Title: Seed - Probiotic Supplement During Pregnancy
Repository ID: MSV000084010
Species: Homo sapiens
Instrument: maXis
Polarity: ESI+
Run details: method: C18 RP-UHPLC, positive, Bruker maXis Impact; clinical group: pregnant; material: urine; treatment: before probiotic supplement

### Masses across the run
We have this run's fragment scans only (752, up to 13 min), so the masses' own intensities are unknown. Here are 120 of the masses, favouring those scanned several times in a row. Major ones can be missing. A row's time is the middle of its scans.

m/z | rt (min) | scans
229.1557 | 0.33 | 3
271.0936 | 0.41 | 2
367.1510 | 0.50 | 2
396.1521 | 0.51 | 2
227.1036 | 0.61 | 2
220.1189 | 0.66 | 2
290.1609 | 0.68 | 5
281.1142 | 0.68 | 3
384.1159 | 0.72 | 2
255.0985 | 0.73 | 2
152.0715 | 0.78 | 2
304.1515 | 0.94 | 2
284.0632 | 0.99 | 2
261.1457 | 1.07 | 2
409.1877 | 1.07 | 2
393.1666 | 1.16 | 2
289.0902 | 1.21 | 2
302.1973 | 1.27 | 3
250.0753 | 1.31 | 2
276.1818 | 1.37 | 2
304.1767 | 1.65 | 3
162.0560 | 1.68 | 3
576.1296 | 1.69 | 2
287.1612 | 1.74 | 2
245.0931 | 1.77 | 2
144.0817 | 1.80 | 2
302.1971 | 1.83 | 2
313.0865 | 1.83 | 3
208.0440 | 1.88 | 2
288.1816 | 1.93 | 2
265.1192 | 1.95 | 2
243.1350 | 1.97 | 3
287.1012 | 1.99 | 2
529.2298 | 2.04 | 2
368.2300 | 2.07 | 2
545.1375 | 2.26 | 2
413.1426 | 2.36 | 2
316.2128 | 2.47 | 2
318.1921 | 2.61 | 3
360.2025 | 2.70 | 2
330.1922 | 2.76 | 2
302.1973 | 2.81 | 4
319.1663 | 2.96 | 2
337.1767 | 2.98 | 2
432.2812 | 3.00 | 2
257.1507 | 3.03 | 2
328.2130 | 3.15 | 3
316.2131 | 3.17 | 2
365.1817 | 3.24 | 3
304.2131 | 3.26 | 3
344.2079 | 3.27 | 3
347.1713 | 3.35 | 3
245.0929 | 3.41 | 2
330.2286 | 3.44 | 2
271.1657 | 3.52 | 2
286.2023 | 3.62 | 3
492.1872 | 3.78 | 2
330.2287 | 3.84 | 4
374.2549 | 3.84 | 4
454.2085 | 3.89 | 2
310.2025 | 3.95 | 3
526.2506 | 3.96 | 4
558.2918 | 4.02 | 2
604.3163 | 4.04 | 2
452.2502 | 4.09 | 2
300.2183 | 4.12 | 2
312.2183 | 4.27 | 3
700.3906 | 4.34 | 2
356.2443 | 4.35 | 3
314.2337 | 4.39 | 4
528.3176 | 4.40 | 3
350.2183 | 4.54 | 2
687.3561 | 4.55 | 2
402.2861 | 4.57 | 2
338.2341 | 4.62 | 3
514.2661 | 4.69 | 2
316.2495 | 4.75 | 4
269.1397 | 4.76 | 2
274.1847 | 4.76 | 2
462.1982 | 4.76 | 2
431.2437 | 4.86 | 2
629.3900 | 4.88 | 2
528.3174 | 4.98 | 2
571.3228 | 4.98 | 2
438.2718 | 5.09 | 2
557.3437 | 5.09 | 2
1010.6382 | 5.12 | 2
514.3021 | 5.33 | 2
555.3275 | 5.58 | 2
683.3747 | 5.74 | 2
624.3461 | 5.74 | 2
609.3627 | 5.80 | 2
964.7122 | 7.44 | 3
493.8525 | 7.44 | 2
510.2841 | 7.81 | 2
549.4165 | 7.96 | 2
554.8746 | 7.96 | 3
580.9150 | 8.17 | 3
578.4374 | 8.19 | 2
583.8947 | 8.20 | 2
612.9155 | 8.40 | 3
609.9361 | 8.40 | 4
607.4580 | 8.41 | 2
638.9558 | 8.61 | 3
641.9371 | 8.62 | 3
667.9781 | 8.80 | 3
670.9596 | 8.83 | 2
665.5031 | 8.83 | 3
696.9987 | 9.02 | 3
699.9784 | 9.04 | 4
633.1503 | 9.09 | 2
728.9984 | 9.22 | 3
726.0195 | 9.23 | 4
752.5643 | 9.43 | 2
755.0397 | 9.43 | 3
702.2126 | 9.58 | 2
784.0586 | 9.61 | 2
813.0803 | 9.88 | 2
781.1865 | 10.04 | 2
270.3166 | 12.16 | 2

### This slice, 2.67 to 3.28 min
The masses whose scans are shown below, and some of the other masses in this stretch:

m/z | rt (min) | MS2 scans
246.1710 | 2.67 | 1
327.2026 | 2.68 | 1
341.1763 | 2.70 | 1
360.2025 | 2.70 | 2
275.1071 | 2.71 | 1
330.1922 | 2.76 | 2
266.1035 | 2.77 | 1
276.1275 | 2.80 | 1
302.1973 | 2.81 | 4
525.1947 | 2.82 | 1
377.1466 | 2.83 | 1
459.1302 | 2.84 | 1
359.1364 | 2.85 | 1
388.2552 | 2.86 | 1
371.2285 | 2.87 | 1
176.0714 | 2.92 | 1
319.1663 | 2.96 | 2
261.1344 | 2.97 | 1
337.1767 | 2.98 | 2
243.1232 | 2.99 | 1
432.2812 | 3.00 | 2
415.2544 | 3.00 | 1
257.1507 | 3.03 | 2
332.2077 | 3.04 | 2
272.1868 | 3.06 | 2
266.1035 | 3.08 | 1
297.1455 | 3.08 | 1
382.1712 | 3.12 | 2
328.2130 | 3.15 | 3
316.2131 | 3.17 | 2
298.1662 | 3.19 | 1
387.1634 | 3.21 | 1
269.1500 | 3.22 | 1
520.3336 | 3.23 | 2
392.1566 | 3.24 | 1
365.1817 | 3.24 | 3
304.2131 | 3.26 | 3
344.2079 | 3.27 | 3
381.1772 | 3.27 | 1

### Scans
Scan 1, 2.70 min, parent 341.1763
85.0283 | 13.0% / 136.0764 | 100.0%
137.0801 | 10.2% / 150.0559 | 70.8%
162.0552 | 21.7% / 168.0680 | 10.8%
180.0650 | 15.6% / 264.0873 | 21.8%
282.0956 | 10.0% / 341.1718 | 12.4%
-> Low-mass fragments fit 85.0283 C4H5O2+.

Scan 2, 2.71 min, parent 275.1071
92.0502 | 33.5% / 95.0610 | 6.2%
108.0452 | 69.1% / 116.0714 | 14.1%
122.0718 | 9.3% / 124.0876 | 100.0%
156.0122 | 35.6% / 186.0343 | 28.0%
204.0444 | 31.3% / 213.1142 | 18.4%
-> Low-mass fragments fit 122.0718 C6H8N3+, 116.0714 C5H10NO2+, 108.0452 C6H6NO+, 95.0610 C5H7N2+, 92.0502 C6H6N+.

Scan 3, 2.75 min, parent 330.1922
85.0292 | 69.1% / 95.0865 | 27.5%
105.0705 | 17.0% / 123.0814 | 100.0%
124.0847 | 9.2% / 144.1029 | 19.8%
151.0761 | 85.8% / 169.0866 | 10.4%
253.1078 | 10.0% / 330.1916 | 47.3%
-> acylcarnitine; CAR 9:2;O2; C16H27NO6; [M+H]+.
Peaks:
  m/z 330.1916 C16H28NO6+ (precursor)
  m/z 253.1078 C13H17O5+
  m/z 169.0866 C9H13O3+
  m/z 151.0761 C9H11O2+
  m/z 144.1029 C7H14NO2+
  m/z 123.0814 C8H11O+
  m/z 105.0705 C8H9+
  m/z 95.0865 C7H11+
  m/z 85.0292 C4H5O2+

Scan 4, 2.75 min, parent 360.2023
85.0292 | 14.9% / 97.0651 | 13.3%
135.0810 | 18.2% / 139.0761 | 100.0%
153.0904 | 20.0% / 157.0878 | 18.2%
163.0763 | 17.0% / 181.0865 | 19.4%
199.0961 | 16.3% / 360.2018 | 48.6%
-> Composition C17H30NO7+; not identified further. Estimated probability 0.97. Likely class: Fatty Acyls.
Peaks:
  m/z 360.2018 C17H30NO7+ (precursor)
  m/z 181.0865 C10H13O3+
  m/z 163.0763 C10H11O2+
  m/z 157.0878 C8H13O3+
  m/z 139.0761 C8H11O2+
  m/z 135.0810 C9H11O+
  m/z 97.0651 C6H9O+
  m/z 85.0292 C4H5O2+

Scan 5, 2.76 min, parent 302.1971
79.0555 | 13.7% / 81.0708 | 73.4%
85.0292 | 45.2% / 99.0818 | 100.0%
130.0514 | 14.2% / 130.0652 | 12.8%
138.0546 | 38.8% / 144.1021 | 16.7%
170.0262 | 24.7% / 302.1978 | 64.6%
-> Lipid: CAR 8:1;O (C15H27NO5, [M+H]+). The places of the oxygens and of any double bond are not determined.
Peaks:
  m/z 302.1978 C15H28NO5+ (precursor)
  m/z 144.1021 C7H14NO2+
  m/z 130.0652 C9H8N+
  m/z 130.0514 C5H8NO3+
  m/z 99.0818 C6H11O+
  m/z 85.0292 C4H5O2+
  m/z 81.0708 C6H9+
  m/z 79.0555 C6H7+

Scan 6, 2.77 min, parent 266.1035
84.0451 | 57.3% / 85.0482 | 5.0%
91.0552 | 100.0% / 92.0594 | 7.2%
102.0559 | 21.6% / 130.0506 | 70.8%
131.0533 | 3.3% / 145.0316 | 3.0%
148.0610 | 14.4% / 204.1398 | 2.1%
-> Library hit: N-Phenylacetylglutamic acid; C13H15NO5; [M+H]+; O=C(O)CCC(NC(=O)Cc1ccccc1)C(=O)O.
Peaks:
  m/z 148.0610 C5H10NO4+ (*NC(CCC(=O)O)C(=O)O)
  m/z 130.0506 C5H8NO3+
  m/z 102.0559 C4H8NO2+
  m/z 91.0552 C7H7+ benzyl/tropylium
  m/z 84.0451 C4H6NO+

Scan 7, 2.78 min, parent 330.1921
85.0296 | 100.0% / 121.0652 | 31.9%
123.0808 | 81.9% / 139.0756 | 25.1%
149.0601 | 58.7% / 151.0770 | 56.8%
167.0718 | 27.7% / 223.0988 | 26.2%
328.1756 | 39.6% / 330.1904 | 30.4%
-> Lipid: CAR 9:2;O2 (C16H27NO6, [M+H]+).
Peaks:
  m/z 330.1904 C16H28NO6+ (precursor)
  m/z 167.0718 C9H11O3+
  m/z 151.0770 C9H11O2+
  m/z 149.0601 C9H9O2+
  m/z 139.0756 C8H11O2+
  m/z 123.0808 C8H11O+
  m/z 121.0652 C8H9O+
  m/z 85.0296 C4H5O2+

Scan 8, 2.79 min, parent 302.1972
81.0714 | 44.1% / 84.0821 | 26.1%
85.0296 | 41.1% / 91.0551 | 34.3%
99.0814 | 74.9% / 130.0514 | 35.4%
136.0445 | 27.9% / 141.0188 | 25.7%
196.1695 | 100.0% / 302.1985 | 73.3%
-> [M+H]+ of CAR 8:1;O, C15H27NO5 (rule-based lipid annotation).
Peaks:
  m/z 302.1985 C15H28NO5+ (precursor)
  m/z 141.0188 C6H5O4+
  m/z 130.0514 C5H8NO3+
  m/z 99.0814 C6H11O+
  m/z 91.0551 C7H7+
  m/z 85.0296 C4H5O2+
  m/z 84.0821 C5H10N+
  m/z 81.0714 C6H9+

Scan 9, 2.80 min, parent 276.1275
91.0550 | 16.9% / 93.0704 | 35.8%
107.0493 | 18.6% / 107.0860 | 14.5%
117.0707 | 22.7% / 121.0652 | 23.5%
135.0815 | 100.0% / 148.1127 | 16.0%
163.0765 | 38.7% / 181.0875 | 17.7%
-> Ranked ion formulas (unconfirmed): C12H22NO4S+, score 0.59. Top candidate: [M+H]+ of C12H21NO4S. Assuming C12H22NO4S+: fragment formulas: 181.0875 C10H13O3+, 163.0765 C10H11O2+, 148.1127 C10H14N+, 135.0815 C9H11O+, 121.0652 C8H9O+, 117.0707 C9H9+, 107.0860 C8H11+, 107.0493 C7H7O+, 93.0704 C7H9+, 91.0550 C7H7+.

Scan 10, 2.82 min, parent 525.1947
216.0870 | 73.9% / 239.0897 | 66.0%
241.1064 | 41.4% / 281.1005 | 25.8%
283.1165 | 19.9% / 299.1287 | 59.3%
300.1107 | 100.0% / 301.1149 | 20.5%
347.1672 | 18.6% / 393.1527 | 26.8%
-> Ion formula probably C21H29N6O10+. Estimated probability 0.58.
Chance of each structure for C21H28N6O10 [M+H]+:
  COC(=O)NC(C(=O)OC)C(O)Cc1c(C)nc2n(C)c3c(ncn3C3OC(CO)C(O)C3O)c(=O)n12, p=14%
  something else, p=86%
Peaks:
  m/z 241.1064 C8H13N6O3+
  m/z 216.0870 C9H14NO5+

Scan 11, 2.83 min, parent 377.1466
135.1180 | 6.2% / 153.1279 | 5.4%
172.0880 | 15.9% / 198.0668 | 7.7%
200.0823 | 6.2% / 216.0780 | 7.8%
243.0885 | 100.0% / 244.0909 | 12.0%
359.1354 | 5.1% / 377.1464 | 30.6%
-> Formula C17H20N4O6, ion [M+H]+. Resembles Riboflavin (Cc1cc2nc3c(=O)[nH]c(=O)nc-3n(CC(O)C(O)C(O)CO)c2cc1C) but not peak for peak; possibly an isomer.
Peaks:
  m/z 377.1464 C17H21N4O6+ (precursor)
  m/z 359.1354 C17H19N4O5+ loss of H2O
  m/z 200.0823 C11H10N3O+
  m/z 198.0668 C11H8N3O+
  m/z 172.0880 C10H10N3+

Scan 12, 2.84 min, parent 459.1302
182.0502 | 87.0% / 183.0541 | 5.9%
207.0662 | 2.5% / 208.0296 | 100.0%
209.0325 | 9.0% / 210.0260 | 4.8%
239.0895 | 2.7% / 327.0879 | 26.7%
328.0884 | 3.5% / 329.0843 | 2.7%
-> Likely CSc1nc(NC(=O)NC(C(=O)O)C(C)O)c2ncn(C3OC(CO)C(O)C3O)c2n1 (C16H22N6O8S, [M+H]+). Estimated probability 0.74. Likely class: Purine nucleosides.
Chance of each structure for C16H22N6O8S [M+H]+:
  CSc1nc(NC(=O)NC(C(=O)O)C(C)O)c2ncn(C3OC(CO)C(O)C3O)c2n1, p=74%
  something else, p=26%

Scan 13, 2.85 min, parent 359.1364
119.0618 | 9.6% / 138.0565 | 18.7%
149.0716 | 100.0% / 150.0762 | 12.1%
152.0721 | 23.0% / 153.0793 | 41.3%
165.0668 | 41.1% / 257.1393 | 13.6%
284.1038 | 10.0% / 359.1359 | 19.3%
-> Ion formula probably C17H19N4O5+. Estimated probability 0.58.
Peaks:
  m/z 359.1359 C17H19N4O5+ (precursor)
  m/z 284.1038 C15H14N3O3+ loss of C2H5NO2
  m/z 165.0668 C8H9N2O2+
  m/z 153.0793 C8H11NO2+•
  m/z 152.0721 C8H10NO2+
  m/z 149.0716 C8H9N2O+
  m/z 138.0565 C7H8NO2+
  m/z 119.0618 C7H7N2+

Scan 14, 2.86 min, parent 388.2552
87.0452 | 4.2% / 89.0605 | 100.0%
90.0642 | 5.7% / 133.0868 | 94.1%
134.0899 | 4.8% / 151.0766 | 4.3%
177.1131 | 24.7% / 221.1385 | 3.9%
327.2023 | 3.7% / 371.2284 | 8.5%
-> Likely Octaethylene glycol, OCCOCCOCCOCCOCCOCCOCCOCCO (C16H34O9, [M+NH4]+). Estimated probability 0.88.
Chance of each structure for C16H34O9 [M+NH4]+:
  Octaethylene glycol, OCCOCCOCCOCCOCCOCCOCCOCCO, p=88%
  something else, p=12%
Peaks:
  m/z 371.2284 C16H35O9+ loss of NH3
  m/z 177.1131 C8H17O4+ (*CCOCCOCCOCCO)
  m/z 151.0766 C9H11O2+
  m/z 133.0868 C6H13O3+ (*CCOCCOCCO)
  m/z 89.0605 C4H9O2+ (*CCOCCO)
  m/z 87.0452 C4H7O2+

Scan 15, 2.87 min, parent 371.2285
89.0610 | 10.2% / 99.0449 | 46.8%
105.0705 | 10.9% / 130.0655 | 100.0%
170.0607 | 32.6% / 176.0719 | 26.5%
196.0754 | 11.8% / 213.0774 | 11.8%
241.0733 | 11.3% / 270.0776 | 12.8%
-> Elutes with scan 14, and together they fit one molecule, C16H34O9, as [M+NH4]+ there and [M+H]+ here. That would make the ion C16H35O9+.

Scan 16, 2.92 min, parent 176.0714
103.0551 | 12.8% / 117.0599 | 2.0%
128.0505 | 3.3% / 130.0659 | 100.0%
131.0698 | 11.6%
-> Composition C10H10NO2+; not identified further. Estimated probability 1.00. Likely class: Indoles and derivatives.
Peaks:
  m/z 130.0659 C9H8N+ loss of CH2O2
  m/z 103.0551 C8H7+ loss of C2H3NO2

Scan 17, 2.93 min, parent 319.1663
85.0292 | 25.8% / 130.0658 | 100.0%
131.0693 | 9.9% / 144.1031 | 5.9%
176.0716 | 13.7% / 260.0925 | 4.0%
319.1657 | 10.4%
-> Tentatively C[N+](C)(C)CC(CC(=O)[O-])OC(=O)Cc1c[nH]c2ccccc12 (C17H22N2O4, [M+H]+). Estimated probability 0.64.
Chance of each structure for C17H22N2O4 [M+H]+:
  C[N+](C)(C)CC(CC(=O)[O-])OC(=O)Cc1c[nH]c2ccccc12, p=64%
  something else, p=36%
Peaks:
  m/z 319.1657 C17H23N2O4+ (precursor)
  m/z 176.0716 C10H10NO2+
  m/z 144.1031 C7H14NO2+
  m/z 130.0658 C9H8N+
  m/z 85.0292 C4H5O2+

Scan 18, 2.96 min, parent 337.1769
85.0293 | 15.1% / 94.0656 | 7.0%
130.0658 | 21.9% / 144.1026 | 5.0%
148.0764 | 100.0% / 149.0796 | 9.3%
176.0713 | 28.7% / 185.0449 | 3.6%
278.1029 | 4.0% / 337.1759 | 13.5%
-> Ion formula probably C17H25N2O5+. Estimated probability 0.66.
Chance of each structure for C17H24N2O5 [M+H]+:
  C[N+](C)(C)CC(CC(=O)[O-])OC(=O)CCC(=O)Nc1ccccc1 (in silico), p=14%
  something else, p=86%
Peaks:
  m/z 337.1759 C17H25N2O5+ (precursor)
  m/z 176.0713 C10H10NO2+
  m/z 148.0764 C9H10NO+
  m/z 144.1026 C7H14NO2+
  m/z 130.0658 C9H8N+
  m/z 94.0656 C6H8N+
  m/z 85.0293 C4H5O2+

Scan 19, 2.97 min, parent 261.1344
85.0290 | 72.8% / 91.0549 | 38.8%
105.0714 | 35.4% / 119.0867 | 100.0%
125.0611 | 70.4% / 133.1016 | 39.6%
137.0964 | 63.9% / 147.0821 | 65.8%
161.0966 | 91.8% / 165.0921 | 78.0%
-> Ion C12H21O6+, likely [M+H]+ of C12H20O6; structure open. Estimated probability 0.95.
Peaks:
  m/z 165.0921 C10H13O2+
  m/z 161.0966 C11H13O+
  m/z 147.0821 C10H11O+
  m/z 137.0964 C9H13O+
  m/z 133.1016 C10H13+
  m/z 125.0611 C7H9O2+
  m/z 119.0867 C9H11+
  m/z 105.0714 C8H9+
  m/z 91.0549 C7H7+
  m/z 85.0290 C4H5O2+

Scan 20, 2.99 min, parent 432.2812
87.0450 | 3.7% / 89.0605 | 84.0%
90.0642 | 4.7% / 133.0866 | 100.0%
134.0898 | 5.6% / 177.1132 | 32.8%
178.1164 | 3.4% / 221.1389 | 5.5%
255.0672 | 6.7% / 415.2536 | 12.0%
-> Likely Nonaethylene glycol, OCCOCCOCCOCCOCCOCCOCCOCCOCCO (C18H38O10, [M+NH4]+). Estimated probability 0.87.
Chance of each structure for C18H38O10 [M+NH4]+:
  Nonaethylene glycol, OCCOCCOCCOCCOCCOCCOCCOCCOCCO, p=87%
  something else, p=13%
Peaks:
  m/z 221.1389 C10H21O5+ (*CCOCCOCCOCCOCCO)
  m/z 177.1132 C8H17O4+ (*CCOCCOCCOCCO)
  m/z 133.0866 C6H13O3+ (*CCOCCOCCO)
  m/z 89.0605 C4H9O2+ (*CCOCCO)

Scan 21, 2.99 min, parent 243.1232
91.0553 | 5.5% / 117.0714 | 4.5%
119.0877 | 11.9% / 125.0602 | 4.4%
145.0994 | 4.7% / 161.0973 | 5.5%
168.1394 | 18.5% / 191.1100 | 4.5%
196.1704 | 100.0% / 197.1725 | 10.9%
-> Composition C12H19O5+; not identified further. A better scan would help confirm this. Much of the strong signal is not assigned to this ion.

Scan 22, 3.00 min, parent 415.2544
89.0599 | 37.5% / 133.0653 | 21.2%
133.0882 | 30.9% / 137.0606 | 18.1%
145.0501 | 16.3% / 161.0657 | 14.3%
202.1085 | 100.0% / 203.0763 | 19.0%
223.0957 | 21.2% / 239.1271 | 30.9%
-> Comes out with scan 20, and the two masses fit one molecule, C18H38O10, as [M+NH4]+ there and [M+H]+ here. So this ion is probably C18H39O10+.

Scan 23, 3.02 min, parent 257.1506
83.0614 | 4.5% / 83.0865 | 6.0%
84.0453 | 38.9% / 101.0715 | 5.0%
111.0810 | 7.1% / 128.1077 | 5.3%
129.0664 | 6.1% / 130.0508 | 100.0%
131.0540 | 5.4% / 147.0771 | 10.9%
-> Ion C12H21N2O4+, likely [M+H]+ of C12H20N2O4; structure open. Estimated probability 0.73.
Chance of each structure for C12H20N2O4 [M+H]+:
  N(2)-[(2E)-3-methylhex-2-enoyl]-glutamine, CCCC(C)=CC(=O)NC(CCC(N)=O)C(=O)O, p=17%
  5-amino-2-(hept-2-enoylamino)-5-oxopentanoic acid, CCCCC=CC(=O)NC(CCC(N)=O)C(=O)O (in silico), p=6%
  something else, p=77%
Peaks:
  m/z 147.0771 C5H11N2O3+
  m/z 130.0508 C5H8NO3+
  m/z 129.0664 C5H9N2O2+
  m/z 128.1077 C7H14NO+
  m/z 111.0810 C7H11O+
  m/z 101.0715 C4H9N2O+
  m/z 84.0453 C4H6NO+
  m/z 83.0865 C6H11+
  m/z 83.0614 C4H7N2+

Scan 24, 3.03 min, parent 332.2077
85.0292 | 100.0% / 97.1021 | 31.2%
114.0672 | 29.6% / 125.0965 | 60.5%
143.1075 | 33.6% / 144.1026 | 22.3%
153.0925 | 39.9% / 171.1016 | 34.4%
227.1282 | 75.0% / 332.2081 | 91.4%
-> [M+H]+ of CAR 9:1;O2, C16H29NO6 (rule-based lipid annotation).
Peaks:
  m/z 332.2081 C16H30NO6+ (precursor)
  m/z 227.1282 C12H19O4+
  m/z 153.0925 C9H13O2+
  m/z 144.1026 C7H14NO2+
  m/z 143.1075 C8H15O2+
  m/z 125.0965 C8H13O+
  m/z 97.1021 C7H13+
  m/z 85.0292 C4H5O2+

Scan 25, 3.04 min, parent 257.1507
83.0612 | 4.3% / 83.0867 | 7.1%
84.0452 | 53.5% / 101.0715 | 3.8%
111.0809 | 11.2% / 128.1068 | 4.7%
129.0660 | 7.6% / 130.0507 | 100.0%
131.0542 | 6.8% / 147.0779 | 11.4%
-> Ion C12H21N2O4+, likely [M+H]+ of C12H20N2O4; structure open. Estimated probability 0.72.
Chance of each structure for C12H20N2O4 [M+H]+:
  N(2)-[(2E)-3-methylhex-2-enoyl]-glutamine, CCCC(C)=CC(=O)NC(CCC(N)=O)C(=O)O, p=17%
  5-amino-2-(hept-2-enoylamino)-5-oxopentanoic acid, CCCCC=CC(=O)NC(CCC(N)=O)C(=O)O (in silico), p=6%
  something else, p=77%
Peaks:
  m/z 147.0779 C5H11N2O3+
  m/z 130.0507 C5H8NO3+
  m/z 129.0660 C5H9N2O2+
  m/z 111.0809 C7H11O+
  m/z 84.0452 C4H6NO+
  m/z 83.0867 C6H11+
  m/z 83.0612 C4H7N2+

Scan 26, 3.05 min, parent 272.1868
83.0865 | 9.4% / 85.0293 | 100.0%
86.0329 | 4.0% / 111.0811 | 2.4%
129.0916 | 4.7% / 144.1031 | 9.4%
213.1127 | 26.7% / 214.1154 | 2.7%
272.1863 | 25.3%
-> Lipid: CAR 7:1 (C14H25NO4, [M+H]+).
Peaks:
  m/z 272.1863 C14H26NO4+ (precursor)
  m/z 213.1127 C11H17O4+ loss of C3H9N
  m/z 144.1031 C7H14NO2+
  m/z 129.0916 C7H13O2+
  m/z 85.0293 C4H5O2+
  m/z 83.0865 C6H11+

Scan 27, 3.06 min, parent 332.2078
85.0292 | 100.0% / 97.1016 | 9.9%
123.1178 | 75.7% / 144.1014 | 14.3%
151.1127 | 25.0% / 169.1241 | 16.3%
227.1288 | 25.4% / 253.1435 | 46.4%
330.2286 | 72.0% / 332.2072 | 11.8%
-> acylcarnitine; CAR 9:1;O2; C16H29NO6; [M+H]+.
Peaks:
  m/z 332.2072 C16H30NO6+ (precursor)
  m/z 227.1288 C12H19O4+
  m/z 169.1241 C10H17O2+
  m/z 151.1127 C10H15O+
  m/z 123.1178 C9H15+
  m/z 97.1016 C7H13+
  m/z 85.0292 C4H5O2+

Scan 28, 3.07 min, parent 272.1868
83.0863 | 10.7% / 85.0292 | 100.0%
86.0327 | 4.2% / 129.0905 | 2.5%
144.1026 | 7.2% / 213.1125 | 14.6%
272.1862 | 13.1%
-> Fragments are those of a acylcarnitine. Mass fits CAR 7:1, C14H25NO4, as [M+H]+.
Peaks:
  m/z 272.1862 C14H26NO4+ (precursor)
  m/z 213.1125 C11H17O4+ loss of C3H9N
  m/z 144.1026 C7H14NO2+
  m/z 85.0292 C4H5O2+
  m/z 83.0863 C6H11+

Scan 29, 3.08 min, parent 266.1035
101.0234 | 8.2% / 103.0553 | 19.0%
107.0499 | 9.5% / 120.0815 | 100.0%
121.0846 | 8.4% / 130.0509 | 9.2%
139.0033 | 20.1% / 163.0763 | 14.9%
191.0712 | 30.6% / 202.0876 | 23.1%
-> Likely N-succinyl-phenylalanine, O=C(O)CCC(=O)NC(Cc1ccccc1)C(=O)O (C13H15NO5, [M+H]+). Estimated probability 0.73.
Chance of each structure for C13H15NO5 [M+H]+:
  N-succinyl-phenylalanine, O=C(O)CCC(=O)NC(Cc1ccccc1)C(=O)O, p=73%
  something else, p=27%
Peaks:
  m/z 202.0876 C12H12NO2+ loss of CH2O2 + H2O
  m/z 191.0712 C11H11O3+ loss of C2H5NO2
  m/z 163.0763 C10H11O2+
  m/z 130.0509 C5H8NO3+
  m/z 120.0815 C8H10N+ phenylalanine immonium
  m/z 107.0499 C7H7O+
  m/z 103.0553 C8H7+
  m/z 101.0234 C4H5O3+ (*C(=O)CCC(=O)O)

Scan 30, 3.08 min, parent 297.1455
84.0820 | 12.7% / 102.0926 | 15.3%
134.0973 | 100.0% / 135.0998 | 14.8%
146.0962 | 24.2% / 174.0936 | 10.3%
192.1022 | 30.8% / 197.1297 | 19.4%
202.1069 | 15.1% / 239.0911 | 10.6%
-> Ion C14H21N2O5+, likely [M+H]+ of C14H20N2O5; structure open. A better scan would help confirm this. Estimated probability 0.90.
Chance of each structure for C14H20N2O5 [M+H]+:
  CC(=O)NC(CCCCn1cccc1C(=O)CO)C(=O)O (in silico), p=10%
  CC(=O)NC(CCCCn1c(C=O)ccc1CO)C(=O)O (in silico), p=3%
  something else, p=87%
Peaks:
  m/z 197.1297 C10H17N2O2+
  m/z 192.1022 C11H14NO2+
  m/z 134.0973 C9H12N+
  m/z 102.0926 C5H12NO+
  m/z 84.0820 C5H10N+

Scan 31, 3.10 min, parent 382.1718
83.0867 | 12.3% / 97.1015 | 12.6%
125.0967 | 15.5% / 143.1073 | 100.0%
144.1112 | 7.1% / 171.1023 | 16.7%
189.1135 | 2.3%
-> Ion C15H28NO10+, likely [M+NH4]+ of C15H24O10; structure open. Estimated probability 0.93.
Peaks:
  m/z 171.1023 C9H15O3+
  m/z 143.1073 C8H15O2+
  m/z 125.0967 C8H13O+
  m/z 97.1015 C7H13+
  m/z 83.0867 C6H11+

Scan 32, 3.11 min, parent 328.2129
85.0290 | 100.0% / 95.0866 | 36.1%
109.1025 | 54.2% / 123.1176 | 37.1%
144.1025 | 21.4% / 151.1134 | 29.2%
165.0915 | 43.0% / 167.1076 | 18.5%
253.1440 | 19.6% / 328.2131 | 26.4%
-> Fragments are those of a acylcarnitine. Mass fits CAR 10:2;O, C17H29NO5, as [M+H]+.
Peaks:
  m/z 328.2131 C17H30NO5+ (precursor)
  m/z 253.1440 C14H21O4+ loss of C3H9NO
  m/z 167.1076 C10H15O2+
  m/z 165.0915 C10H13O2+
  m/z 151.1134 C10H15O+
  m/z 144.1025 C7H14NO2+
  m/z 123.1176 C9H15+
  m/z 109.1025 C8H13+
  m/z 95.0866 C7H11+
  m/z 85.0290 C4H5O2+

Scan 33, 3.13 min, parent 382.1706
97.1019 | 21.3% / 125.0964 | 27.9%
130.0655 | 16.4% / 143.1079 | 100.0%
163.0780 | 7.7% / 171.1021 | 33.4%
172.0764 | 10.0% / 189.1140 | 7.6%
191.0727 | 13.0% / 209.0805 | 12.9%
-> Ion C15H28NO10+, likely [M+NH4]+ of C15H24O10; structure open. A better scan would help confirm this. Estimated probability 0.90.
Peaks:
  m/z 189.1140 C9H17O4+
  m/z 172.0764 C11H10NO+
  m/z 171.1021 C9H15O3+
  m/z 143.1079 C8H15O2+
  m/z 125.0964 C8H13O+
  m/z 97.1019 C7H13+

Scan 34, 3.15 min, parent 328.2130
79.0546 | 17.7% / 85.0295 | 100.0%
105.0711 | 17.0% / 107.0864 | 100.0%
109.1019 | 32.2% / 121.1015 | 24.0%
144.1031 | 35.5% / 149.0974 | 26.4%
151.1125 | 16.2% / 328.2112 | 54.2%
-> Level 3: CAR 10:2;O | C17H29NO5 | [M+H]+.
Peaks:
  m/z 328.2112 C17H30NO5+ (precursor)
  m/z 151.1125 C10H15O+
  m/z 149.0974 C10H13O+
  m/z 144.1031 C7H14NO2+
  m/z 121.1015 C9H13+
  m/z 109.1019 C8H13+
  m/z 107.0864 C8H11+
  m/z 105.0711 C8H9+
  m/z 85.0295 C4H5O2+
  m/z 79.0546 C6H7+

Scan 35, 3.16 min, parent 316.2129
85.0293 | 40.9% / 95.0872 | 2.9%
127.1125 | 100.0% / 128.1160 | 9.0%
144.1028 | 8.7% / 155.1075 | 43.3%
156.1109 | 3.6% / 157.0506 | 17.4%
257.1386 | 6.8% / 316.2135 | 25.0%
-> Fragments are those of a acylcarnitine. Mass fits CAR 9:1;O, C16H29NO5, as [M+H]+. Only the carbons, unsaturation and extra oxygens of the chain are known.
Peaks:
  m/z 316.2135 C16H30NO5+ (precursor)
  m/z 257.1386 C13H21O5+ loss of C3H9N
  m/z 157.0506 C7H9O4+
  m/z 155.1075 C9H15O2+
  m/z 144.1028 C7H14NO2+
  m/z 127.1125 C8H15O+
  m/z 85.0293 C4H5O2+

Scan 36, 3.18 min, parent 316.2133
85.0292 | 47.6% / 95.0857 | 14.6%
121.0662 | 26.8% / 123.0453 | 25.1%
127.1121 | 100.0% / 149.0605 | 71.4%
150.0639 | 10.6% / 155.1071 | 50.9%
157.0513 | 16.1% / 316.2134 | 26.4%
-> Lipid: CAR 9:1;O (C16H29NO5, [M+H]+).
Peaks:
  m/z 316.2134 C16H30NO5+ (precursor)
  m/z 157.0513 C7H9O4+
  m/z 155.1071 C9H15O2+
  m/z 149.0605 C9H9O2+
  m/z 127.1121 C8H15O+
  m/z 123.0453 C7H7O2+
  m/z 121.0662 C8H9O+
  m/z 95.0857 C7H11+
  m/z 85.0292 C4H5O2+

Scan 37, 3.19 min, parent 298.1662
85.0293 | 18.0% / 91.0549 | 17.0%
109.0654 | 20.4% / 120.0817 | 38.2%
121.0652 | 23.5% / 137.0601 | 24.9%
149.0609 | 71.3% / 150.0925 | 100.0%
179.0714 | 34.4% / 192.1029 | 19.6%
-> Ion formula probably C15H24NO5+. May be an in-source fragment. Estimated probability 0.81.
Peaks:
  m/z 192.1029 C11H14NO2+
  m/z 179.0714 C10H11O3+
  m/z 150.0925 C9H12NO+
  m/z 149.0609 C9H9O2+
  m/z 137.0601 C8H9O2+
  m/z 121.0652 C8H9O+
  m/z 109.0654 C7H9O+
  m/z 91.0549 C7H7+
  m/z 85.0293 C4H5O2+

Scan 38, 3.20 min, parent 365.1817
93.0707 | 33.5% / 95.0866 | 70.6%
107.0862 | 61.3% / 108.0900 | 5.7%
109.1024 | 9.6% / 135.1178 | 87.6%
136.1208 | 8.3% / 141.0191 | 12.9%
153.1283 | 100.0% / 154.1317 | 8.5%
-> Ion C16H29O9+, likely [M+H]+ of C16H28O9; structure open. Estimated probability 0.90.
Peaks:
  m/z 153.1283 C10H17O+
  m/z 141.0191 C6H5O4+
  m/z 135.1178 C10H15+
  m/z 109.1024 C8H13+
  m/z 107.0862 C8H11+
  m/z 95.0866 C7H11+
  m/z 93.0707 C7H9+

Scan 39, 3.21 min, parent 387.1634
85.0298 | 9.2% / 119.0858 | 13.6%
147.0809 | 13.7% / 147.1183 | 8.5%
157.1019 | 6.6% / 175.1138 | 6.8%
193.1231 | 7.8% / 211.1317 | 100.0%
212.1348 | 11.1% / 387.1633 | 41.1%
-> Appears at about the same time as scan 38, and the two masses fit one molecule, C16H28O9, as [M+H]+ there and [M+Na]+ here. The ion is then C16H28NaO9+.
Peaks:
  m/z 387.1633 C16H28NaO9+ (precursor)
  m/z 211.1317 C10H20NaO3+
  m/z 193.1231 C12H17O2+
  m/z 175.1138 C12H15O+
  m/z 157.1019 C12H13+
  m/z 147.1183 C11H15+
  m/z 147.0809 C10H11O+
  m/z 119.0858 C9H11+
  m/z 85.0298 C4H5O2+

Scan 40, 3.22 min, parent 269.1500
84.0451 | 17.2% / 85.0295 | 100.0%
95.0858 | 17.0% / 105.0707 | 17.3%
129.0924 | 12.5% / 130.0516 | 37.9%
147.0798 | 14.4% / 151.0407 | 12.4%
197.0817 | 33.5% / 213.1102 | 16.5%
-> Ion formula probably C13H21N2O4+. A better scan would help confirm this. Estimated probability 0.78.
Peaks:
  m/z 197.0817 C10H13O4+ loss of C3H8N2
  m/z 151.0407 C8H7O3+
  m/z 130.0516 C5H8NO3+
  m/z 129.0924 C7H13O2+
  m/z 105.0707 C8H9+
  m/z 95.0858 C7H11+
  m/z 85.0295 C4H5O2+
  m/z 84.0451 C4H6NO+

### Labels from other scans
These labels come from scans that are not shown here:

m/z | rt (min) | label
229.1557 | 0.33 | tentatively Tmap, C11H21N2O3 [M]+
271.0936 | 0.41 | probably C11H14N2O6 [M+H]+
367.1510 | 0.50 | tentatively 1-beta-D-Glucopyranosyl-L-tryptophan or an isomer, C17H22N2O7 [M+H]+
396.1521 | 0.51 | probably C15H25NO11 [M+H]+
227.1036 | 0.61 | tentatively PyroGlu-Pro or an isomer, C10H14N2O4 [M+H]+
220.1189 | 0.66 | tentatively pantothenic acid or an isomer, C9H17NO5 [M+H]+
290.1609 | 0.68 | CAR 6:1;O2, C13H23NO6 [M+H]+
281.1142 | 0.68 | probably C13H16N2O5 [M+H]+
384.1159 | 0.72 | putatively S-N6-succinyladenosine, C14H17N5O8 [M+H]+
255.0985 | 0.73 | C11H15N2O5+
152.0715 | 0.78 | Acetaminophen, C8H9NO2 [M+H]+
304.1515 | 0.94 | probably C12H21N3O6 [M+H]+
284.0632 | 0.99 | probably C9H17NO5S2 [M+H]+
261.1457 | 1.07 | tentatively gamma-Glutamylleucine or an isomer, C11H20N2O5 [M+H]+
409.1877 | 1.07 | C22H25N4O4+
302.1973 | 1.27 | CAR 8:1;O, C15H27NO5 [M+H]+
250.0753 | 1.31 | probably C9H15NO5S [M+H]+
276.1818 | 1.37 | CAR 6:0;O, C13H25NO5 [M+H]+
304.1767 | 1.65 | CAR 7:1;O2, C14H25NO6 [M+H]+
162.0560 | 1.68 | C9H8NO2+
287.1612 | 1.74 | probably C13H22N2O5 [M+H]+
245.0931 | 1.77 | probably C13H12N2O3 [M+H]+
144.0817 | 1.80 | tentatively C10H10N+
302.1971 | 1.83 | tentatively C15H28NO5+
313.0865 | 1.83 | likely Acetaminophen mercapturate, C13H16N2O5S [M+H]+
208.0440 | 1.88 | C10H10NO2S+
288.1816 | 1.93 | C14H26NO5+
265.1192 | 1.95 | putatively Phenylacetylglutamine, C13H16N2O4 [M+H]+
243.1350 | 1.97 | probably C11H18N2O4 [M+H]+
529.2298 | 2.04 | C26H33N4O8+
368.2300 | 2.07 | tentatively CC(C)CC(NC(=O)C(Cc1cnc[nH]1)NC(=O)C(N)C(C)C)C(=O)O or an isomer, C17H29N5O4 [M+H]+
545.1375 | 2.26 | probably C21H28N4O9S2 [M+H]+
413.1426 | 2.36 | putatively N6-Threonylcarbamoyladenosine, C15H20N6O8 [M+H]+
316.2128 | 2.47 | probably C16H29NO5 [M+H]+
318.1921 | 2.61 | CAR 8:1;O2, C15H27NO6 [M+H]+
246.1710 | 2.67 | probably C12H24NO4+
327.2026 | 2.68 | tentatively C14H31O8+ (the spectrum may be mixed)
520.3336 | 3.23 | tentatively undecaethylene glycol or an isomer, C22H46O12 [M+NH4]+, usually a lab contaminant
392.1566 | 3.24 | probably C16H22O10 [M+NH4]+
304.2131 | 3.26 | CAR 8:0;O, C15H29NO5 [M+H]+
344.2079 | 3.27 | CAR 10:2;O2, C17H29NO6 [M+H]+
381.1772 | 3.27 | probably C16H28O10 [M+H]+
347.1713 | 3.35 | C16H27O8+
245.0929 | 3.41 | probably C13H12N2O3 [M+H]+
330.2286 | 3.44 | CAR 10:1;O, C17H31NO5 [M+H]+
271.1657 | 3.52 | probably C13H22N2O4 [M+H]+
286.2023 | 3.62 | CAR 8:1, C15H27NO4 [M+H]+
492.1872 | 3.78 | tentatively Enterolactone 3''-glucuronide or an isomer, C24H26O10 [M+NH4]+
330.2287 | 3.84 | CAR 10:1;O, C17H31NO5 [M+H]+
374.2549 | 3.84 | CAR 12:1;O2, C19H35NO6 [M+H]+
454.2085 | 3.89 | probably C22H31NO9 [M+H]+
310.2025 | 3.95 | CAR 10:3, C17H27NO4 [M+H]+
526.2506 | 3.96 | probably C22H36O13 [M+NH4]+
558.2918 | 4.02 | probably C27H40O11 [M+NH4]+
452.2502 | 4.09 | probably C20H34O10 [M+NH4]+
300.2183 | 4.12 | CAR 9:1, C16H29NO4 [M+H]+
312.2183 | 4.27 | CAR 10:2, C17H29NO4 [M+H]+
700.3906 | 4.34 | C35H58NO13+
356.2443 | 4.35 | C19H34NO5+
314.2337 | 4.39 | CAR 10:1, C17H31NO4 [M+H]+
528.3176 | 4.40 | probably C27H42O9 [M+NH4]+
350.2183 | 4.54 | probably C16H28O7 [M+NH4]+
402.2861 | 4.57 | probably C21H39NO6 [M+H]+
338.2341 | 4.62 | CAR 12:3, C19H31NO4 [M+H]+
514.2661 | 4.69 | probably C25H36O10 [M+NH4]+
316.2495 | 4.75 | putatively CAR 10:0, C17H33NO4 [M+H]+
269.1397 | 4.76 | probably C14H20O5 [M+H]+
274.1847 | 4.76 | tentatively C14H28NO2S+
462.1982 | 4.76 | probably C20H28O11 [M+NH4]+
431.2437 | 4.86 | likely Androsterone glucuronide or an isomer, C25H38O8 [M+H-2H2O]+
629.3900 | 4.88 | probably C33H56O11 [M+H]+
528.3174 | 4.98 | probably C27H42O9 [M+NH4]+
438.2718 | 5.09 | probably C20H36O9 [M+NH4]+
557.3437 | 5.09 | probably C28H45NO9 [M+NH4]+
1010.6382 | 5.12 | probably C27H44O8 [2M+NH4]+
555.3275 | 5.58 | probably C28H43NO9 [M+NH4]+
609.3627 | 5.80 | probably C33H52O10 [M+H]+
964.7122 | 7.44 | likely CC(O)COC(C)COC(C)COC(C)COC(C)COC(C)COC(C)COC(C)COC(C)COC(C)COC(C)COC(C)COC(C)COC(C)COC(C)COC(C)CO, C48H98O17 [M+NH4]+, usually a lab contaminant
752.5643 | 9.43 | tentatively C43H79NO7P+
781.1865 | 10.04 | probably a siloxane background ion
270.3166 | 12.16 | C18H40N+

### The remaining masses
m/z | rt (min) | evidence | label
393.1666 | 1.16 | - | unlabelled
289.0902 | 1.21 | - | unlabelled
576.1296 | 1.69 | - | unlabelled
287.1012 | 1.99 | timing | probably [M+Na]+ of the molecule that gives 265.1192 (putatively Phenylacetylglutamine)
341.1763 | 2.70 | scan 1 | unlabelled
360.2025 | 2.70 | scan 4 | C17H30NO7+
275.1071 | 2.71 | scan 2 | unlabelled
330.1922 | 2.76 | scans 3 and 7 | CAR 9:2;O2, C16H27NO6 [M+H]+
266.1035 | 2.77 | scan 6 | putatively N-Phenylacetylglutamic acid, C13H15NO5 [M+H]+
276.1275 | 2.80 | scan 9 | unlabelled
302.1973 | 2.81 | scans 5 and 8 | CAR 8:1;O, C15H27NO5 [M+H]+
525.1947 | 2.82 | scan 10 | tentatively C21H29N6O10+
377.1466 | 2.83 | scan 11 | tentatively Riboflavin or an isomer, C17H20N4O6 [M+H]+
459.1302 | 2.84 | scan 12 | likely CSc1nc(NC(=O)NC(C(=O)O)C(C)O)c2ncn(C3OC(CO)C(O)C3O)c2n1, C16H22N6O8S [M+H]+
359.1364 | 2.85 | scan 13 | tentatively C17H19N4O5+
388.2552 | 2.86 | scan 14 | likely Octaethylene glycol, C16H34O9 [M+NH4]+, usually a lab contaminant
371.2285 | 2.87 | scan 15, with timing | probably [M+H]+ of the molecule that gives 388.2552 (likely Octaethylene glycol), usually a lab contaminant
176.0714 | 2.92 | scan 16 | C10H10NO2+
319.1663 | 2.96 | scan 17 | tentatively C[N+](C)(C)CC(CC(=O)[O-])OC(=O)Cc1c[nH]c2ccccc12, C17H22N2O4 [M+H]+
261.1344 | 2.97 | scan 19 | probably C12H20O6 [M+H]+
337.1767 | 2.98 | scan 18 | tentatively C17H25N2O5+
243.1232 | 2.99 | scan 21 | probably C12H19O5+ (the spectrum may be mixed)
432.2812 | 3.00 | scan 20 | likely Nonaethylene glycol, C18H38O10 [M+NH4]+, usually a lab contaminant
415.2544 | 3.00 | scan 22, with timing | probably [M+H]+ of the molecule that gives 432.2812 (likely Nonaethylene glycol), usually a lab contaminant
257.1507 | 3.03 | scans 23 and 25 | probably C12H20N2O4 [M+H]+
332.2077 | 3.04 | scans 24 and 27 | CAR 9:1;O2, C16H29NO6 [M+H]+
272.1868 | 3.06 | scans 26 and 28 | CAR 7:1, C14H25NO4 [M+H]+
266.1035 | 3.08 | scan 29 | likely N-succinyl-phenylalanine, C13H15NO5 [M+H]+
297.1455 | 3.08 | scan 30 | probably C14H20N2O5 [M+H]+
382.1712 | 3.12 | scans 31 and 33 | probably C15H24O10 [M+NH4]+
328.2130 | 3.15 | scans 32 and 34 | CAR 10:2;O, C17H29NO5 [M+H]+
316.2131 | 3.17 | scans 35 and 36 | CAR 9:1;O, C16H29NO5 [M+H]+
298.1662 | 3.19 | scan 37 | tentatively C15H24NO5+
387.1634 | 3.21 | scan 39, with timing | probably [M+Na]+ of the molecule that gives 365.1817 (C16H28O9)
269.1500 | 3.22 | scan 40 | tentatively C13H21N2O4+
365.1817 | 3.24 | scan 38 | probably C16H28O9 [M+H]+
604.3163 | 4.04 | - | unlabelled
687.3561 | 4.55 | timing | probably [2M+Na]+ of the molecule that gives 350.2183 (C16H28O7)
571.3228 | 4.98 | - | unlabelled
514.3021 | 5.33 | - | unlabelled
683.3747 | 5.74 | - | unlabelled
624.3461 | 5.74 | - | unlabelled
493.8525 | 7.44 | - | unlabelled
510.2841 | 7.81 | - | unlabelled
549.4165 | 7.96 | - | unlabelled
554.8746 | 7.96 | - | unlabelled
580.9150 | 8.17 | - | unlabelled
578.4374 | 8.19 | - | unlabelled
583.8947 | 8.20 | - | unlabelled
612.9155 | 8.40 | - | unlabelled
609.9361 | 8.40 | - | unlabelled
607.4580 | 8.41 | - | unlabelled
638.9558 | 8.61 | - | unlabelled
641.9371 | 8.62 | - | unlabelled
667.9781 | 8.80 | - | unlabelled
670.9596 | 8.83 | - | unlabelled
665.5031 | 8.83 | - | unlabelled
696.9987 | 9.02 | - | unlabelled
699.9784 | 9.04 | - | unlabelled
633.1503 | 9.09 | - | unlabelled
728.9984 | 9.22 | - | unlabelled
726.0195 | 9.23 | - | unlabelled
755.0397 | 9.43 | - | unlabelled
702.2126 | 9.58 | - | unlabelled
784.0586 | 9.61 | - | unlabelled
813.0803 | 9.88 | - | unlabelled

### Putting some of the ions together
- At 1.95 min, 2 masses probably come from one molecule, putatively Phenylacetylglutamine (C13H16N2O4): 265.1192 [M+H]+ and 287.1012 [M+Na]+.
- At 2.86 min, 2 masses probably come from one molecule, likely Octaethylene glycol (C16H34O9), usually a lab contaminant: 388.2552 [M+NH4]+ and 371.2285 [M+H]+.
- At 3.00 min, 2 masses probably come from one molecule, likely Nonaethylene glycol (C18H38O10), usually a lab contaminant: 432.2812 [M+NH4]+ and 415.2544 [M+H]+.
- At 3.24 min, 2 masses probably come from one molecule, C16H28O9: 365.1817 [M+H]+ and 387.1634 [M+Na]+.
- At 4.54 min, 2 masses probably come from one molecule, C16H28O7: 350.2183 [M+NH4]+ and 687.3561 [2M+Na]+.